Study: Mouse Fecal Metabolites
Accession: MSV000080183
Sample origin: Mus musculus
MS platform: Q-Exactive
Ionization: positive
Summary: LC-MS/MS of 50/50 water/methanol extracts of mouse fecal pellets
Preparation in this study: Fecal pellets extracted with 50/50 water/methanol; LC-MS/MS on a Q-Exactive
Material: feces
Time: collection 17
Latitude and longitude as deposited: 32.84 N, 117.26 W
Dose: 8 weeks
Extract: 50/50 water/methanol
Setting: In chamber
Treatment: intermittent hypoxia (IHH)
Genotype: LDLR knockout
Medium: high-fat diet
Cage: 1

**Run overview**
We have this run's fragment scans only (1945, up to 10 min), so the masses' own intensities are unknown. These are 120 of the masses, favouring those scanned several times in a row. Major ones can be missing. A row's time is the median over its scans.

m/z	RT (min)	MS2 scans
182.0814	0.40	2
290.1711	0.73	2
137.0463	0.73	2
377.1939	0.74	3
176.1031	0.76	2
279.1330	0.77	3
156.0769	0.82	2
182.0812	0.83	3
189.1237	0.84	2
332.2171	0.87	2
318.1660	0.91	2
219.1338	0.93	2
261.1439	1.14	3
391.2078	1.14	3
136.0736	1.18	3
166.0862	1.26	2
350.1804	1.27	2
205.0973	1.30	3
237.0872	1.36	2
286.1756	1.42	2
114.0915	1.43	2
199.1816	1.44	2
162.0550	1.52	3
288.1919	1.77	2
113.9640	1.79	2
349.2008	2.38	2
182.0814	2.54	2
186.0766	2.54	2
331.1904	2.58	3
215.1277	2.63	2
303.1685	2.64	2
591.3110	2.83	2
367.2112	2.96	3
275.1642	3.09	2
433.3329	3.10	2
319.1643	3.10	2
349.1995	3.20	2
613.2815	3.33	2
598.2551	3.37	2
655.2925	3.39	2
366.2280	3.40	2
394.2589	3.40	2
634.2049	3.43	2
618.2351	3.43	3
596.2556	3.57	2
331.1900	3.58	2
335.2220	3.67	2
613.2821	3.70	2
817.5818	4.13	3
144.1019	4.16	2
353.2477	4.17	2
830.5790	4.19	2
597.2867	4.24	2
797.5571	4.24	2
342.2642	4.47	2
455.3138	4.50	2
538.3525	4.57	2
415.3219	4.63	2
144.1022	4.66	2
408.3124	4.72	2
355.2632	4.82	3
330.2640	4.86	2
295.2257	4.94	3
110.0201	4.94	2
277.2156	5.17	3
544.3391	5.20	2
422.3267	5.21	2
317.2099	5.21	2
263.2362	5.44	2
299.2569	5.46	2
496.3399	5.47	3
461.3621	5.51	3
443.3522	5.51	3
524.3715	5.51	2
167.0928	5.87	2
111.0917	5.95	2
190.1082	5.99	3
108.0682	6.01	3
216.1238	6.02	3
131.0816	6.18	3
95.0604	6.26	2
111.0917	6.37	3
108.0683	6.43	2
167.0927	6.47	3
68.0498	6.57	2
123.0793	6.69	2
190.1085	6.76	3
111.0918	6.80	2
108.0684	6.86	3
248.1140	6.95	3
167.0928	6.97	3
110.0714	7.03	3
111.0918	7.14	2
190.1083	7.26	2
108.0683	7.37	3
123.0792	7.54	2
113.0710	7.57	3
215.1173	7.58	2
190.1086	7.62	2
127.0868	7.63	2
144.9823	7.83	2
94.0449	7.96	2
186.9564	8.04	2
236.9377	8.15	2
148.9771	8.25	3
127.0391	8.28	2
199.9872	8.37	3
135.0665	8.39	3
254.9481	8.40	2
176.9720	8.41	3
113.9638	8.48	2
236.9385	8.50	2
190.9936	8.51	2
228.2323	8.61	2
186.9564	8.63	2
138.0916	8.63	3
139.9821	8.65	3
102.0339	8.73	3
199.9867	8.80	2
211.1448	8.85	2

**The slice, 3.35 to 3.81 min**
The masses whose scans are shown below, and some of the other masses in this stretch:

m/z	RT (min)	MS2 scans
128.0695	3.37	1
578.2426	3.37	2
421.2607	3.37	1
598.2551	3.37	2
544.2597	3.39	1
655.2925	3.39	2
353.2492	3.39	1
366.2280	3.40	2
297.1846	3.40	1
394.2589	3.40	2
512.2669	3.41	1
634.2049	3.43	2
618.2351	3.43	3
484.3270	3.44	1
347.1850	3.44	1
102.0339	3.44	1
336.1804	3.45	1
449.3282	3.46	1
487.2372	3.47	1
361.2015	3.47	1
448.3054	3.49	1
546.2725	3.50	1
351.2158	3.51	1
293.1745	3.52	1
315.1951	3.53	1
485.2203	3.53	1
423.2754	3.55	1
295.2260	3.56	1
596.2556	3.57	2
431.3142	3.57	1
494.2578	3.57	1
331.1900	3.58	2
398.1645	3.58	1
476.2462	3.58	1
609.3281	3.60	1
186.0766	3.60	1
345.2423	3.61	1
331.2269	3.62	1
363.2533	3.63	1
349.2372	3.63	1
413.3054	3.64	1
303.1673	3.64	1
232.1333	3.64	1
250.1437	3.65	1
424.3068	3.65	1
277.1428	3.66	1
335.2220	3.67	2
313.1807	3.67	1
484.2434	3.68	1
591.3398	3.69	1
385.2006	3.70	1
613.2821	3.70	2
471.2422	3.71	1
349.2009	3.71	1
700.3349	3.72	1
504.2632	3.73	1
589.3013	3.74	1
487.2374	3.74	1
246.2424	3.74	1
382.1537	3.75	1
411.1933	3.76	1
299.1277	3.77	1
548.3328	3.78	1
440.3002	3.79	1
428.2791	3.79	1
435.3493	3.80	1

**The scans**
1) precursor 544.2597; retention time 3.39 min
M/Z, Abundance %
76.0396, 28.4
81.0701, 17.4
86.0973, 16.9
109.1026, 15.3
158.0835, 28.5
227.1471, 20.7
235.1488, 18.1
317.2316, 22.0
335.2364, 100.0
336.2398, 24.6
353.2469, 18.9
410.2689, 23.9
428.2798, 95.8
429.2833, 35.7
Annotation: C26H42NO9S+; most likely C26H41NO9S as [M+H]+. No structure assigned. (p = 0.95). Class: Steroids and steroid derivatives.
Candidates for C26H41NO9S [M+H]+, with the chance of each:
- CC(CCC(=O)NCC(=O)O)C1CCC2C3C(=O)CC4CC(OS(=O)(=O)O)CCC4(C)C3CC(O)C12C (in silico) (0.08)
- CC(CCC(=O)NCC(=O)O)C1CCC2C3C(=O)CC4CC(O)CCC4(C)C3CC(OS(=O)(=O)O)C12C (in silico) (0.03)
- other (0.89)
Annotated peaks:
- m/z 76.0396 C2H6NO2+
- m/z 81.0701 C6H9+
- m/z 86.0973 C5H12N+
- m/z 227.1471 C13H23OS+
- m/z 235.1488 C18H19+
- m/z 335.2364 C24H31O+
- m/z 353.2469 C24H33O2+
- m/z 428.2798 C23H40O7+•

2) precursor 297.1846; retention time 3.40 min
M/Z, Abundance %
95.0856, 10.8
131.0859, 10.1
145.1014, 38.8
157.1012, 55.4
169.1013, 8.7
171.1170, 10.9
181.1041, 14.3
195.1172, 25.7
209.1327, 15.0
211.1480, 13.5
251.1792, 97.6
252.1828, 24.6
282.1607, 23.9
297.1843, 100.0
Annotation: Ion formula C20H25O2+; adduct and structure open. (p = 1.00).
Annotated peaks:
- m/z 95.0856 C7H11+
- m/z 131.0859 C10H11+
- m/z 145.1014 C11H13+
- m/z 157.1012 C12H13+
- m/z 169.1013 C13H13+
- m/z 171.1170 C13H15+
- m/z 195.1172 C15H15+
- m/z 209.1327 C16H17+ loss of C4H8O2
- m/z 211.1480 C16H19+ loss of C4H6O2
- m/z 251.1792 C19H23+ loss of CH2O2
- m/z 282.1607 C19H22O2+•
- m/z 297.1843 C20H25O2+ precursor

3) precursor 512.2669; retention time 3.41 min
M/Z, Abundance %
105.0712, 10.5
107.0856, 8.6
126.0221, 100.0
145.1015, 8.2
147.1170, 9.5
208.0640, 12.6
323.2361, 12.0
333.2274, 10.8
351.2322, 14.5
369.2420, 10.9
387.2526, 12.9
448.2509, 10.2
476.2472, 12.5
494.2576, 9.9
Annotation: Level 3: related to the [M+H-2H2O]+ ion of taurohyocholic acid, CC(CCC(=O)NCCS(=O)(=O)O)C1CCC2C3C(O)C(O)C4CC(O)CCC4(C)C3CCC12C, with +O2 (+31.9898 Da). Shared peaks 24, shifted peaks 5. That gives C26H42NO7S+. Treat the relationship as a lead only.
Annotated peaks:
- m/z 107.0856 C8H11+
- m/z 126.0221 C2H8NO3S+
- m/z 145.1015 C11H13+
- m/z 147.1170 C11H15+
- m/z 208.0640 C7H14NO4S+
- m/z 351.2322 C24H31O2+
- m/z 369.2420 C24H33O3+
- m/z 387.2526 C24H35O4+
- m/z 494.2576 C26H40NO6S+ loss of H2O

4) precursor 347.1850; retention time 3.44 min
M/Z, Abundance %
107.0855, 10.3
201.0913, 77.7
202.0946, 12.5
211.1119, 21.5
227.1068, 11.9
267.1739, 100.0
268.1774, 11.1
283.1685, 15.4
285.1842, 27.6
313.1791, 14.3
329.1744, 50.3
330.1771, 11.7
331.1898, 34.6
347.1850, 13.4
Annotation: Ion formula C20H27O5+; adduct and structure open. (p = 1.00).
Annotated peaks:
- m/z 107.0855 C8H11+
- m/z 201.0913 C13H13O2+
- m/z 211.1119 C15H15O+
- m/z 227.1068 C15H15O2+
- m/z 267.1739 C19H23O+ loss of CH4O4
- m/z 283.1685 C19H23O2+ loss of CH2O2 + H2O
- m/z 285.1842 C19H25O2+ loss of CH2O3
- m/z 329.1744 C20H25O4+ loss of H2O
- m/z 347.1850 C20H27O5+ precursor

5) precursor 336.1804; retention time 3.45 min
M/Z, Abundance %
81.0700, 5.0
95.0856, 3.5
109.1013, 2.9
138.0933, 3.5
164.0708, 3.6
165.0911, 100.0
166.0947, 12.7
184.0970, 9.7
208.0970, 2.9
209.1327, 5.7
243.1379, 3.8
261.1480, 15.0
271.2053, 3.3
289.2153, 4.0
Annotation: Ion formula C18H26NO5+; adduct and structure open. (p = 1.00). Class: Carboxylic acids and derivatives.
Annotated peaks:
- m/z 81.0700 C6H9+
- m/z 165.0911 C10H13O2+
- m/z 184.0970 C9H14NO3+
- m/z 209.1327 C16H17+
- m/z 261.1480 C16H21O3+ loss of C2H5NO2

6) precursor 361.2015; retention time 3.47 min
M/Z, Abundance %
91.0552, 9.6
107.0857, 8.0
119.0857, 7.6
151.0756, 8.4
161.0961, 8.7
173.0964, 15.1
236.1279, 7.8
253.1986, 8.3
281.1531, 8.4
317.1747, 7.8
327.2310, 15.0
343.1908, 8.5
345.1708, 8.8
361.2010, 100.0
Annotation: Ion formula C21H29O5+; adduct and structure open. (p = 0.99).
Candidates for C21H28O5 [M+H]+, with the chance of each:
- CC12OCC3OC4=C5CC=C6CC(O)C(O)CC6(C)C5CCC4(CO1)C32 (0.06)
- CC12CCC(=O)C=C1CCC1C2C(O)CC2(C)C1CC1OC12C(=O)CO (0.03)
- Aldosterone, CC12CCC(=O)C=C1CCC1C2C(O)CC2(C=O)C(C(=O)CO)CCC12 (0.03)
- other (0.88)
Annotated peaks:
- m/z 91.0552 C7H7+
- m/z 107.0857 C8H11+
- m/z 119.0857 C9H11+
- m/z 151.0756 C9H11O2+
- m/z 161.0961 C11H13O+
- m/z 173.0964 C12H13O+
- m/z 281.1531 C19H21O2+
- m/z 317.1747 C19H25O4+ loss of C2H4O
- m/z 343.1908 C21H27O4+ loss of H2O
- m/z 345.1708 C20H25O5+ loss of CH4
- m/z 361.2010 C21H29O5+ precursor

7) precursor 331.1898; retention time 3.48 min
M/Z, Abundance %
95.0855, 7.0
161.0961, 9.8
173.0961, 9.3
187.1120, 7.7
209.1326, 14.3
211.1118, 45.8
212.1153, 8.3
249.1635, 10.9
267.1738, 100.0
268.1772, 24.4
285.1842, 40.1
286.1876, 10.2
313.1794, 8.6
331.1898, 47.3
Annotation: Ion formula C20H27O4+; adduct and structure open. (p = 1.00). Class: Prenol lipids.
Annotated peaks:
- m/z 95.0855 C7H11+
- m/z 161.0961 C11H13O+
- m/z 173.0961 C12H13O+
- m/z 187.1120 C13H15O+
- m/z 209.1326 C16H17+
- m/z 211.1118 C15H15O+
- m/z 249.1635 C19H21+
- m/z 267.1738 C19H23O+ loss of CH2O2 + H2O
- m/z 285.1842 C19H25O2+ loss of CH2O2
- m/z 313.1794 C20H25O3+ loss of H2O
- m/z 331.1898 C20H27O4+ precursor

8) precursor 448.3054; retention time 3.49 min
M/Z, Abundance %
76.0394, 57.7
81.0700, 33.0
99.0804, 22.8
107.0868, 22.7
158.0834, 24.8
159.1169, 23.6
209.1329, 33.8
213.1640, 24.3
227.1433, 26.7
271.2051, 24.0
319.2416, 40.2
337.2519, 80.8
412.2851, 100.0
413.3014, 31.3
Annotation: Ion formula C26H42NO5+; adduct and structure open. (p = 1.00). Class: Steroids and steroid derivatives.
Annotated peaks:
- m/z 76.0394 C2H6NO2+
- m/z 81.0700 C6H9+
- m/z 99.0804 C6H11O+
- m/z 159.1169 C12H15+
- m/z 209.1329 C16H17+
- m/z 213.1640 C16H21+
- m/z 227.1433 C16H19O+
- m/z 271.2051 C19H27O+
- m/z 319.2416 C24H31+
- m/z 337.2519 C24H33O+
- m/z 412.2851 C26H38NO3+ loss of 2 H2O

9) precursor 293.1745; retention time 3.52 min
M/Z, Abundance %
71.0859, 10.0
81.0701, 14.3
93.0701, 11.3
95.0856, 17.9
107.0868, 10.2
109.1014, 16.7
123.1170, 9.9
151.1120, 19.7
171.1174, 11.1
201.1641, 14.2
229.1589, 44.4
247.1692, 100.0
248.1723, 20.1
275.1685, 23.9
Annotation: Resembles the [M+H]+ spectrum of a known compound (CC(C(=O)O)=C1CCC2(C)CCC(O)C(C)C2C1=O, m/z 267.1591); the precursor differs by +C2H2. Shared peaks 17, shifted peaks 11. Ion C17H25O4+, neutral C17H24O4. The scaffold is a hypothesis.
Annotated peaks:
- m/z 81.0701 C6H9+
- m/z 93.0701 C7H9+
- m/z 95.0856 C7H11+
- m/z 109.1014 C8H13+
- m/z 151.1120 C10H15O+
- m/z 171.1174 C13H15+
- m/z 201.1641 C15H21+ loss of C2H4O4
- m/z 229.1589 C16H21O+ loss of CH2O2 + H2O
- m/z 247.1692 C16H23O2+ loss of CH2O2

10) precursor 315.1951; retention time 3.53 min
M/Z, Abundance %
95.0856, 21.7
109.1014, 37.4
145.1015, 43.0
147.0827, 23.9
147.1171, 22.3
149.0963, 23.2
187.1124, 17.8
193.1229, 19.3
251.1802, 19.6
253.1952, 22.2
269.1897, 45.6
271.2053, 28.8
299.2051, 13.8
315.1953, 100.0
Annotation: Ion formula C20H27O3+; adduct and structure open. (p = 1.00).
Annotated peaks:
- m/z 95.0856 C7H11+
- m/z 109.1014 C8H13+
- m/z 145.1015 C11H13+
- m/z 147.1171 C11H15+
- m/z 149.0963 C10H13O+
- m/z 187.1124 C13H15O+
- m/z 193.1229 C12H17O2+
- m/z 251.1802 C19H23+ loss of CH2O2 + H2O
- m/z 253.1952 C19H25+ loss of CH2O3
- m/z 269.1897 C19H25O+ loss of CH2O2
- m/z 271.2053 C19H27O+ loss of CO2
- m/z 315.1953 C20H27O3+ precursor

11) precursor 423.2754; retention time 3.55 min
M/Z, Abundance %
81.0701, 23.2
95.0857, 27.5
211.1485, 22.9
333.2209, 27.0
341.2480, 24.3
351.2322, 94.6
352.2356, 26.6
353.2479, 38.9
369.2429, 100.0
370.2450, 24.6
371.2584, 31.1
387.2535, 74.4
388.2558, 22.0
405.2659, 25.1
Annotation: C24H39O6+; most likely C24H38O6 as [M+H]+. No structure assigned. (p = 0.95). Class: Steroids and steroid derivatives.
Candidates for C24H38O6 [M+H]+, with the chance of each:
- CC(CCC(=O)O)C1CCC2C3C(O)CC4CC(O)CCC4(C)C3C(=O)C(O)C12C (0.23)
- CC(CCC(=O)O)C1CCC2C3C(=O)C(O)C4CC(O)CCC4(C)C3CC(O)C12C (0.14)
- CC(CCC(=O)O)C1CCC2C3C(O)CC4CC(O)CCC4(C)C3(O)CC(=O)C12C (0.04)
- other (0.59)
Annotated peaks:
- m/z 81.0701 C6H9+
- m/z 95.0857 C7H11+
- m/z 211.1485 C16H19+
- m/z 333.2209 C24H29O+
- m/z 341.2480 C23H33O2+
- m/z 351.2322 C24H31O2+
- m/z 369.2429 C24H33O3+ loss of 3 H2O
- m/z 387.2535 C24H35O4+ loss of 2 H2O
- m/z 405.2659 C24H37O5+ loss of H2O

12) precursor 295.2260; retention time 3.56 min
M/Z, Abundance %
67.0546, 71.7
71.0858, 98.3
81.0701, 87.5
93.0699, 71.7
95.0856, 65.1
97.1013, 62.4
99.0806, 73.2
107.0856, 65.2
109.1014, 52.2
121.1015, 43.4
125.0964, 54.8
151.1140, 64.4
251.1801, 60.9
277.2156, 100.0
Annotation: Ion formula C18H31O3+; adduct and structure open. (p = 1.00).
Annotated peaks:
- m/z 67.0546 C5H7+
- m/z 71.0858 C5H11+
- m/z 81.0701 C6H9+
- m/z 93.0699 C7H9+
- m/z 95.0856 C7H11+
- m/z 97.1013 C7H13+
- m/z 99.0806 C6H11O+
- m/z 107.0856 C8H11+
- m/z 109.1014 C8H13+
- m/z 121.1015 C9H13+
- m/z 125.0964 C8H13O+
- m/z 277.2156 C18H29O2+ loss of H2O

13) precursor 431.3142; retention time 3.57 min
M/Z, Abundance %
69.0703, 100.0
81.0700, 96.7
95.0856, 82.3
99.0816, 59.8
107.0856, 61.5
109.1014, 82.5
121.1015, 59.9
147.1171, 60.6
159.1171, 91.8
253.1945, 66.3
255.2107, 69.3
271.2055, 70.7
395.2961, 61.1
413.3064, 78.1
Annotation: Ion formula C27H43O4+; adduct and structure open. (p = 0.99).
Annotated peaks:
- m/z 69.0703 C5H9+
- m/z 81.0700 C6H9+
- m/z 95.0856 C7H11+
- m/z 107.0856 C8H11+
- m/z 109.1014 C8H13+
- m/z 121.1015 C9H13+
- m/z 147.1171 C11H15+
- m/z 159.1171 C12H15+
- m/z 253.1945 C19H25+
- m/z 255.2107 C19H27+
- m/z 271.2055 C19H27O+
- m/z 395.2961 C27H39O2+ loss of 2 H2O
- m/z 413.3064 C27H41O3+ loss of H2O

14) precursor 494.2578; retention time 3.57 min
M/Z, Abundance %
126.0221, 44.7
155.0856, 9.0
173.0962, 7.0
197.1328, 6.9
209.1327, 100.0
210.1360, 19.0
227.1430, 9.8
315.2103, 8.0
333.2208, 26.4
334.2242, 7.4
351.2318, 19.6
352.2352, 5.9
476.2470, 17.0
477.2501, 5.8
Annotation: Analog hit: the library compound | CC(CCC(=O)NCCS(=O)(=O)O)C1CCC2C3C=CC4CC(=O)CCC4(C)C3CC(O)C12C | [M+H]+ | delta -2.0157 | -H2. 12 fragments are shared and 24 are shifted. That gives C26H39NO6S ([M+H]+). The scaffold is a hypothesis.
Annotated peaks:
- m/z 126.0221 C2H8NO3S+
- m/z 155.0856 C12H11+
- m/z 173.0962 C12H13O+
- m/z 197.1328 C15H17+
- m/z 209.1327 C16H17+
- m/z 227.1430 C16H19O+
- m/z 315.2103 C24H27+
- m/z 333.2208 C24H29O+
- m/z 351.2318 C24H31O2+
- m/z 476.2470 C26H38NO5S+ loss of H2O

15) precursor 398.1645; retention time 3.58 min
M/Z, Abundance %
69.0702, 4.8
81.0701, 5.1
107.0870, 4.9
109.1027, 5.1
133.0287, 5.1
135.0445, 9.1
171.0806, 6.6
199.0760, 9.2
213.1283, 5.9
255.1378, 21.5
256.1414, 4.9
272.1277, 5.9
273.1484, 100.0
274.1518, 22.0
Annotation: Ion formula C19H28NO6S+; adduct and structure open. (p = 0.91).
Annotated peaks:
- m/z 69.0702 C5H9+
- m/z 81.0701 C6H9+
- m/z 133.0287 C8H5O2+
- m/z 135.0445 C8H7O2+
- m/z 171.0806 C12H11O+
- m/z 199.0760 C13H11O2+
- m/z 213.1283 C15H17O+
- m/z 255.1378 C17H19O2+
- m/z 272.1277 C16H18NO3+
- m/z 273.1484 C17H21O3+

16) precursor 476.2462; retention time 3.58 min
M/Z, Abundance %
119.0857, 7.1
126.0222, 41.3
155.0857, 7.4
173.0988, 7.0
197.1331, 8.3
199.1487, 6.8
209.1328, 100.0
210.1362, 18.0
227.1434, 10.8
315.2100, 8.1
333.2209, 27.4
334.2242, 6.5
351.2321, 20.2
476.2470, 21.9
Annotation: Elutes with scan 14, and the two masses fit one molecule, C26H39NO6S, as [M+H]+ there and [M+H-H2O]+ here. The ion is then C26H38NO5S+.
Annotated peaks:
- m/z 119.0857 C9H11+
- m/z 126.0222 C2H8NO3S+
- m/z 155.0857 C12H11+
- m/z 173.0988 C9H17OS+
- m/z 197.1331 C15H17+
- m/z 199.1487 C15H19+
- m/z 209.1328 C16H17+
- m/z 227.1434 C16H19O+
- m/z 315.2100 C24H27+
- m/z 333.2209 C24H29O+
- m/z 351.2321 C24H31O2+
- m/z 476.2470 C26H38NO5S+ precursor

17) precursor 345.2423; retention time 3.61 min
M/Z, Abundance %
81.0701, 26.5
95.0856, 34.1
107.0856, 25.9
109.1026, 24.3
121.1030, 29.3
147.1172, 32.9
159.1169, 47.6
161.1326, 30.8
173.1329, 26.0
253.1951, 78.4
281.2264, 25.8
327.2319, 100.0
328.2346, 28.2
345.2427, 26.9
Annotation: Level 3: related to the [M+H-H2O]+ ion of a known compound, CC1(C(=O)O)CCCC2(C)C1CCC13CC(CCC21)C1(CO)OC31, with +C2H4 (+28.0313 Da). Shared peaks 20, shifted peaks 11. Ion formula C22H33O3+. The link is tentative.
Annotated peaks:
- m/z 81.0701 C6H9+
- m/z 95.0856 C7H11+
- m/z 107.0856 C8H11+
- m/z 147.1172 C11H15+
- m/z 159.1169 C12H15+
- m/z 161.1326 C12H17+
- m/z 173.1329 C13H17+
- m/z 253.1951 C19H25+ loss of C3H8O3
- m/z 281.2264 C21H29+ loss of CH2O2 + H2O
- m/z 327.2319 C22H31O2+ loss of H2O
- m/z 345.2427 C22H33O3+ precursor

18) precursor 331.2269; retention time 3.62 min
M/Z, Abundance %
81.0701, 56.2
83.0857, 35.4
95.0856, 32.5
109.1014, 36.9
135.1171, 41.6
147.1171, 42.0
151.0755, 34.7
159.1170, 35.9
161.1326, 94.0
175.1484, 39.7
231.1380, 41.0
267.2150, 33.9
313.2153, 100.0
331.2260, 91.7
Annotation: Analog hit: a known compound | CC(CC(=O)O)C1CCC2C3CC(O)C4CC(O)CCC4(C)C3CCC12C | [M+H-H2O]+ | delta -30.0470 | -C2H6. 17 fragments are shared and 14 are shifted. Ion formula C21H31O3+. Treat the relationship as a lead only.
Annotated peaks:
- m/z 95.0856 C7H11+
- m/z 109.1014 C8H13+
- m/z 135.1171 C10H15+
- m/z 147.1171 C11H15+
- m/z 151.0755 C9H11O2+
- m/z 159.1170 C12H15+
- m/z 161.1326 C12H17+
- m/z 175.1484 C13H19+
- m/z 231.1380 C15H19O2+
- m/z 313.2153 C21H29O2+ loss of H2O
- m/z 331.2260 C21H31O3+ precursor

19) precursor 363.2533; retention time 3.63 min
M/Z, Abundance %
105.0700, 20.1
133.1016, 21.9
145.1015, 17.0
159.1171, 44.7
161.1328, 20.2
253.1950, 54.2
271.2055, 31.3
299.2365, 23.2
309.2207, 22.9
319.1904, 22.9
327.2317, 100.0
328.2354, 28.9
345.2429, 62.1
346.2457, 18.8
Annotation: C22H35O4+; most likely C22H34O4 as [M+H]+. No structure assigned. (p = 0.82). Class: Steroids and steroid derivatives.
Candidates, with the chance of each:
- Dinorhyocholic acid, CC(C(=O)O)C1CCC2C3C(O)C(O)C4CC(O)CCC4(C)C3CCC12C as [M+H-H2O]+ (0.12)
- CC1C(=O)OC2CC3C4CCC5CC(O)C(O)CC5(C)C4CCC3(C)C21 as [M+H]+ (0.09)
- CC(C(=O)O)C1CCC2C3CCC4CC(O)CCC4(C)C3C(=O)CC12C as [M+H]+ (0.08)
- Dinoravicholic acid, CC(C(=O)O)C1C(O)CC2C3C(O)CC4CC(O)CCC4(C)C3CCC21C as [M+H-H2O]+ (0.07)
- other (0.64)
Annotated peaks:
- m/z 105.0700 C8H9+
- m/z 133.1016 C10H13+
- m/z 145.1015 C11H13+
- m/z 159.1171 C12H15+
- m/z 161.1328 C12H17+
- m/z 253.1950 C19H25+
- m/z 271.2055 C19H27O+ loss of C3H8O3
- m/z 299.2365 C21H31O+ loss of CH2O2 + H2O
- m/z 309.2207 C22H29O+ loss of 3 H2O
- m/z 319.1904 C19H27O4+ loss of C3H8
- m/z 327.2317 C22H31O2+ loss of 2 H2O
- m/z 345.2429 C22H33O3+ loss of H2O

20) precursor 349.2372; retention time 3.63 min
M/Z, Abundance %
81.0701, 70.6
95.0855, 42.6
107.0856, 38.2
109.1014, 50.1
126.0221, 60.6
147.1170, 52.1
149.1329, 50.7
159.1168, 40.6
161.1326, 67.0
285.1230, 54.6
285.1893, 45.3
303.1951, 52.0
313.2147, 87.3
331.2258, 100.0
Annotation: Ion formula C21H33O4+; adduct and structure open. (p = 1.00).
Annotated peaks:
- m/z 81.0701 C6H9+
- m/z 95.0855 C7H11+
- m/z 107.0856 C8H11+
- m/z 109.1014 C8H13+
- m/z 147.1170 C11H15+
- m/z 149.1329 C11H17+
- m/z 159.1168 C12H15+
- m/z 161.1326 C12H17+
- m/z 303.1951 C19H27O3+ loss of C2H6O
- m/z 313.2147 C21H29O2+ loss of 2 H2O
- m/z 331.2258 C21H31O3+ loss of H2O

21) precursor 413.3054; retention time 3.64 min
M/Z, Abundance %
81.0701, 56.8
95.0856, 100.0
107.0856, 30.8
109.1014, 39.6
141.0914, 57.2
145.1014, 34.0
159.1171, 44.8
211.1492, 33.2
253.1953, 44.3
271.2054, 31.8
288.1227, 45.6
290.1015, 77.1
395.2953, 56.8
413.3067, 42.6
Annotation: Ion formula C27H41O3+; adduct and structure open. (p = 1.00).
Annotated peaks:
- m/z 81.0701 C6H9+
- m/z 95.0856 C7H11+
- m/z 107.0856 C8H11+
- m/z 109.1014 C8H13+
- m/z 141.0914 C8H13O2+
- m/z 145.1014 C11H13+
- m/z 159.1171 C12H15+
- m/z 211.1492 C16H19+
- m/z 253.1953 C19H25+
- m/z 271.2054 C19H27O+
- m/z 395.2953 C27H39O2+ loss of H2O
- m/z 413.3067 C27H41O3+ precursor

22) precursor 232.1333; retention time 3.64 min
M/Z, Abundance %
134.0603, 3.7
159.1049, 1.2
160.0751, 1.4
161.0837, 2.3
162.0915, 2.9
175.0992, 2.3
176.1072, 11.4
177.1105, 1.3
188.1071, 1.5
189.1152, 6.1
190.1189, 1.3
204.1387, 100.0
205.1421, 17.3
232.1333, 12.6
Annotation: Ion formula C14H18NO2+; adduct and structure open. (p = 1.00).
Annotated peaks:
- m/z 176.1072 C11H14NO+ loss of C3H4O
- m/z 204.1387 C13H18NO+ loss of CO
- m/z 232.1333 C14H18NO2+ precursor

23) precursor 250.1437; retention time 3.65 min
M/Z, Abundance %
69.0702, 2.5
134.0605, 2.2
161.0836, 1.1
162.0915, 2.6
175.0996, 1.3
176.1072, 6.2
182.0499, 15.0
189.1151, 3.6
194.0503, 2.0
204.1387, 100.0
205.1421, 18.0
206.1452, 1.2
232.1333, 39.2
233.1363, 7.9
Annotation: Ion formula C14H20NO3+; adduct and structure open. (p = 1.00).
Annotated peaks:
- m/z 176.1072 C11H14NO+ loss of C3H6O2
- m/z 204.1387 C13H18NO+ loss of CH2O2
- m/z 232.1333 C14H18NO2+ loss of H2O

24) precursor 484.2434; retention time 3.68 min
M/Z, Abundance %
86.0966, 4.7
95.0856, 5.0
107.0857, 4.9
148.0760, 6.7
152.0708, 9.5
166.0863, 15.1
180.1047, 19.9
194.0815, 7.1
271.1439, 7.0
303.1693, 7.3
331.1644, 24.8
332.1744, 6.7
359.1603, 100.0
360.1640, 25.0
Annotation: C26H34N3O6+; most likely C26H33N3O6 as [M+H]+. No structure assigned. (p = 0.92). Class: Tetrapyrroles and derivatives.
Annotated peaks:
- m/z 86.0966 C5H12N+
- m/z 95.0856 C7H11+
- m/z 107.0857 C8H11+
- m/z 148.0760 C9H10NO+
- m/z 152.0708 C8H10NO2+
- m/z 166.0863 C9H12NO2+
- m/z 194.0815 C10H12NO3+
- m/z 271.1439 C16H19N2O2+
- m/z 303.1693 C17H23N2O3+
- m/z 331.1644 C18H23N2O4+
- m/z 332.1744 C21H22N3O+
- m/z 359.1603 C19H23N2O5+

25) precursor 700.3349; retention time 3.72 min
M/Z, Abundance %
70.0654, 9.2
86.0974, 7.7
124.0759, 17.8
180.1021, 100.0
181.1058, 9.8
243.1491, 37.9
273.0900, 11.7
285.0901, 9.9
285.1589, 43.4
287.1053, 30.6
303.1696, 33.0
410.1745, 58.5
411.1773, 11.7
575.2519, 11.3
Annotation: C35H50N5O8S+; most likely C35H49N5O8S as [M+H]+. No structure assigned. (p = 0.93). Class: Tetrapyrroles and derivatives.
Candidates for C35H49N5O8S [M+H]+, with the chance of each:
- CCC1=C(C)C(Cc2[nH]c(Cc3[nH]c(CC4NC(=O)C(C)=C4CC)c(C)c3CCC(=O)O)c(CCC(=O)NCCS(=O)(=O)O)c2C)NC1=O (in silico) (0.06)
- CCC1=C(C)C(Cc2[nH]c(Cc3[nH]c(CC4NC(=O)C(C)=C4CC)c(C)c3CCC(=O)NCCS(=O)(=O)O)c(CCC(=O)O)c2C)NC1=O (in silico) (0.05)
- other (0.89)
Annotated peaks:
- m/z 70.0654 C4H8N+
- m/z 86.0974 C5H12N+
- m/z 124.0759 C7H10NO+
- m/z 180.1021 C10H14NO2+
- m/z 243.1491 C15H19N2O+
- m/z 303.1696 C17H23N2O3+
- m/z 410.1745 C19H28N3O5S+
- m/z 575.2519 C28H39N4O7S+

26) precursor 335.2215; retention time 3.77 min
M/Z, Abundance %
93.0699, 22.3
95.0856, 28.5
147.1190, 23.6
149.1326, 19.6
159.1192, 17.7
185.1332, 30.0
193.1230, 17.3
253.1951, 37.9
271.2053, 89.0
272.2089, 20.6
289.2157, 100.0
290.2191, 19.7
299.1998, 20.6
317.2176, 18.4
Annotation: C20H31O4+; most likely C20H30O4 as [M+H]+. No structure assigned. (p = 0.95).
Candidates for C20H30O4 [M+H]+, with the chance of each:
- Agathic acid, C=C1CCC2C(C)(C(=O)O)CCCC2(C)C1CCC(C)=CC(=O)O (0.17)
- C=CC1(C)CC(O)C2(CCC3C(C)(C(=O)O)CCCC3(C)C2=O)C1 (0.11)
- CC1(C(=O)O)CCCC2(C)C3CCC4CC3(CCC12)CC4C(=O)O (0.07)
- other (0.65)
Annotated peaks:
- m/z 93.0699 C7H9+
- m/z 95.0856 C7H11+
- m/z 149.1326 C11H17+
- m/z 185.1332 C14H17+
- m/z 193.1230 C12H17O2+
- m/z 253.1951 C19H25+
- m/z 271.2053 C19H27O+ loss of CH2O2 + H2O
- m/z 289.2157 C19H29O2+ loss of CH2O2
- m/z 299.1998 C20H27O2+ loss of 2 H2O

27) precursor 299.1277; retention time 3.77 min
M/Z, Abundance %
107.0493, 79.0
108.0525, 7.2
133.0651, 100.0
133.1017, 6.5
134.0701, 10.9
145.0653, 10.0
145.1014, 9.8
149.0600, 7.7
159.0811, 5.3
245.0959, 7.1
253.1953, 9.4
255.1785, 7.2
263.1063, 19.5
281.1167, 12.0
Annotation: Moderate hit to Enterolactone, O=C1OCC(Cc2cccc(O)c2)C1Cc1cccc(O)c1; C18H18O4 as [M+H]+. The formula is firmer than the structure. Class: Lignans, neolignans and related compounds > Furanoid lignans.
Annotated peaks:
- m/z 107.0493 C7H7O+
- m/z 133.0651 C9H9O+
- m/z 145.0653 C10H9O+
- m/z 149.0600 C9H9O2+
- m/z 159.0811 C11H11O+
- m/z 245.0959 C18H13O+ loss of 3 H2O
- m/z 263.1063 C18H15O2+ loss of 2 H2O
- m/z 281.1167 C18H17O3+ loss of H2O

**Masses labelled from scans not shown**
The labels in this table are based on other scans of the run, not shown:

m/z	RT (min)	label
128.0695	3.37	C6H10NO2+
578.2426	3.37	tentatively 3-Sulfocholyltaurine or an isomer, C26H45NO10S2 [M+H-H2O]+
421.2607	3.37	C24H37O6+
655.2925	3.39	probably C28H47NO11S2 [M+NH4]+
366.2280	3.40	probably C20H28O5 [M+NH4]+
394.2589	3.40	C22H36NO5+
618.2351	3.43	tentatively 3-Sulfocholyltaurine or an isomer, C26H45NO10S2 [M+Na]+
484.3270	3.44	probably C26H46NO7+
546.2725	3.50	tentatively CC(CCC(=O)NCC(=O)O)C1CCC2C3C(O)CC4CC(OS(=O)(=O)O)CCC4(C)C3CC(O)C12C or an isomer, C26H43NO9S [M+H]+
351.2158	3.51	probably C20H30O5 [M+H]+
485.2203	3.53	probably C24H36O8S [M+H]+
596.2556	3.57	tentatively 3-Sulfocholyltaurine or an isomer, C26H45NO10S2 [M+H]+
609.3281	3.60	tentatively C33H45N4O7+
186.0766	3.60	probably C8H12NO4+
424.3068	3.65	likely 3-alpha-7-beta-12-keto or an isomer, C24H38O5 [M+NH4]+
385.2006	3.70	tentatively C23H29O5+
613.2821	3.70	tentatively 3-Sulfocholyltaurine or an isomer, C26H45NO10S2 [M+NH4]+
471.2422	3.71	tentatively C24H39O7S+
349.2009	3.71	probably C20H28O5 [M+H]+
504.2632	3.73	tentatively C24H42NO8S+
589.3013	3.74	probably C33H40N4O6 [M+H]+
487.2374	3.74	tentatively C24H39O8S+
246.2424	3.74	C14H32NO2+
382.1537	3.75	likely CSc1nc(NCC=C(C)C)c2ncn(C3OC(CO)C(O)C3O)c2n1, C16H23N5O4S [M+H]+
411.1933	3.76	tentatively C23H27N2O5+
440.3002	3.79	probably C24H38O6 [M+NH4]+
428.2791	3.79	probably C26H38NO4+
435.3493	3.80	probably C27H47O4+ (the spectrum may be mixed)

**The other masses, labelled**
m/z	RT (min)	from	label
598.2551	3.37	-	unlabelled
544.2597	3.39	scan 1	probably C26H41NO9S [M+H]+
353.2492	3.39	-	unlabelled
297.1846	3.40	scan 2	C20H25O2+
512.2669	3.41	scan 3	C26H42NO7S+
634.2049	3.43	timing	probably [M+K]+ of the molecule that gives 618.2351 (tentatively 3-Sulfocholyltaurine or an isomer)
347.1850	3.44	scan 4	C20H27O5+
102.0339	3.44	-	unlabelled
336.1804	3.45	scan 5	C18H26NO5+
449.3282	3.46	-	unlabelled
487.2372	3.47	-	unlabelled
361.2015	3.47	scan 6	C21H29O5+
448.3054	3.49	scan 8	C26H42NO5+
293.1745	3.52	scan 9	probably C17H24O4 [M+H]+
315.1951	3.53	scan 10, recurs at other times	C20H27O3+ (perhaps background, or a peak's tail)
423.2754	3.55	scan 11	probably C24H38O6 [M+H]+
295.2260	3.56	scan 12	C18H31O3+
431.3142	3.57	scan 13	C27H43O4+
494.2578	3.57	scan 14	probably C26H39NO6S [M+H]+
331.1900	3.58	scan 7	C20H27O4+
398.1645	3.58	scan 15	C19H28NO6S+
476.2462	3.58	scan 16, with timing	probably [M+H-H2O]+ of the molecule that gives 494.2578 (C26H39NO6S)
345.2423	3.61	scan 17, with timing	probably [M+H-H2O]+ of the molecule that gives 363.2533 (C22H34O4)
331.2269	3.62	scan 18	C21H31O3+
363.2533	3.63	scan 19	probably C22H34O4 [M+H]+
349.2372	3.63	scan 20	C21H33O4+
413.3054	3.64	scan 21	C27H41O3+
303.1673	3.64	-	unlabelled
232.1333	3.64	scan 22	C14H18NO2+
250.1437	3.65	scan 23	C14H20NO3+
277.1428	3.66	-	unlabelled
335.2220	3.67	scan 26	probably C20H30O4 [M+H]+
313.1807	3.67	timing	probably [M+H-2H2O]+ of the molecule that gives 349.2009 (C20H28O5)
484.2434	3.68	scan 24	probably C26H33N3O6 [M+H]+
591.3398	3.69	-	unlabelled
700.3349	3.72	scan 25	probably C35H49N5O8S [M+H]+
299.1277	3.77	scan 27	tentatively Enterolactone or an isomer, C18H18O4 [M+H]+
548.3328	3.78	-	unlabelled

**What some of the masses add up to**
- At 3.43 min, 2 masses probably come from one molecule, tentatively 3-Sulfocholyltaurine or an isomer (C26H45NO10S2): 618.2351 [M+Na]+ and 634.2049 [M+K]+.
- At 3.57 min, 2 masses probably come from one molecule, C26H39NO6S: 494.2578 [M+H]+ and 476.2462 [M+H-H2O]+.
- At 3.63 min, 2 masses probably come from one molecule, C22H34O4: 363.2533 [M+H]+ and 345.2423 [M+H-H2O]+.
- At 3.71 min, 2 masses probably come from one molecule, C20H28O5: 349.2009 [M+H]+ and 313.1807 [M+H-2H2O]+.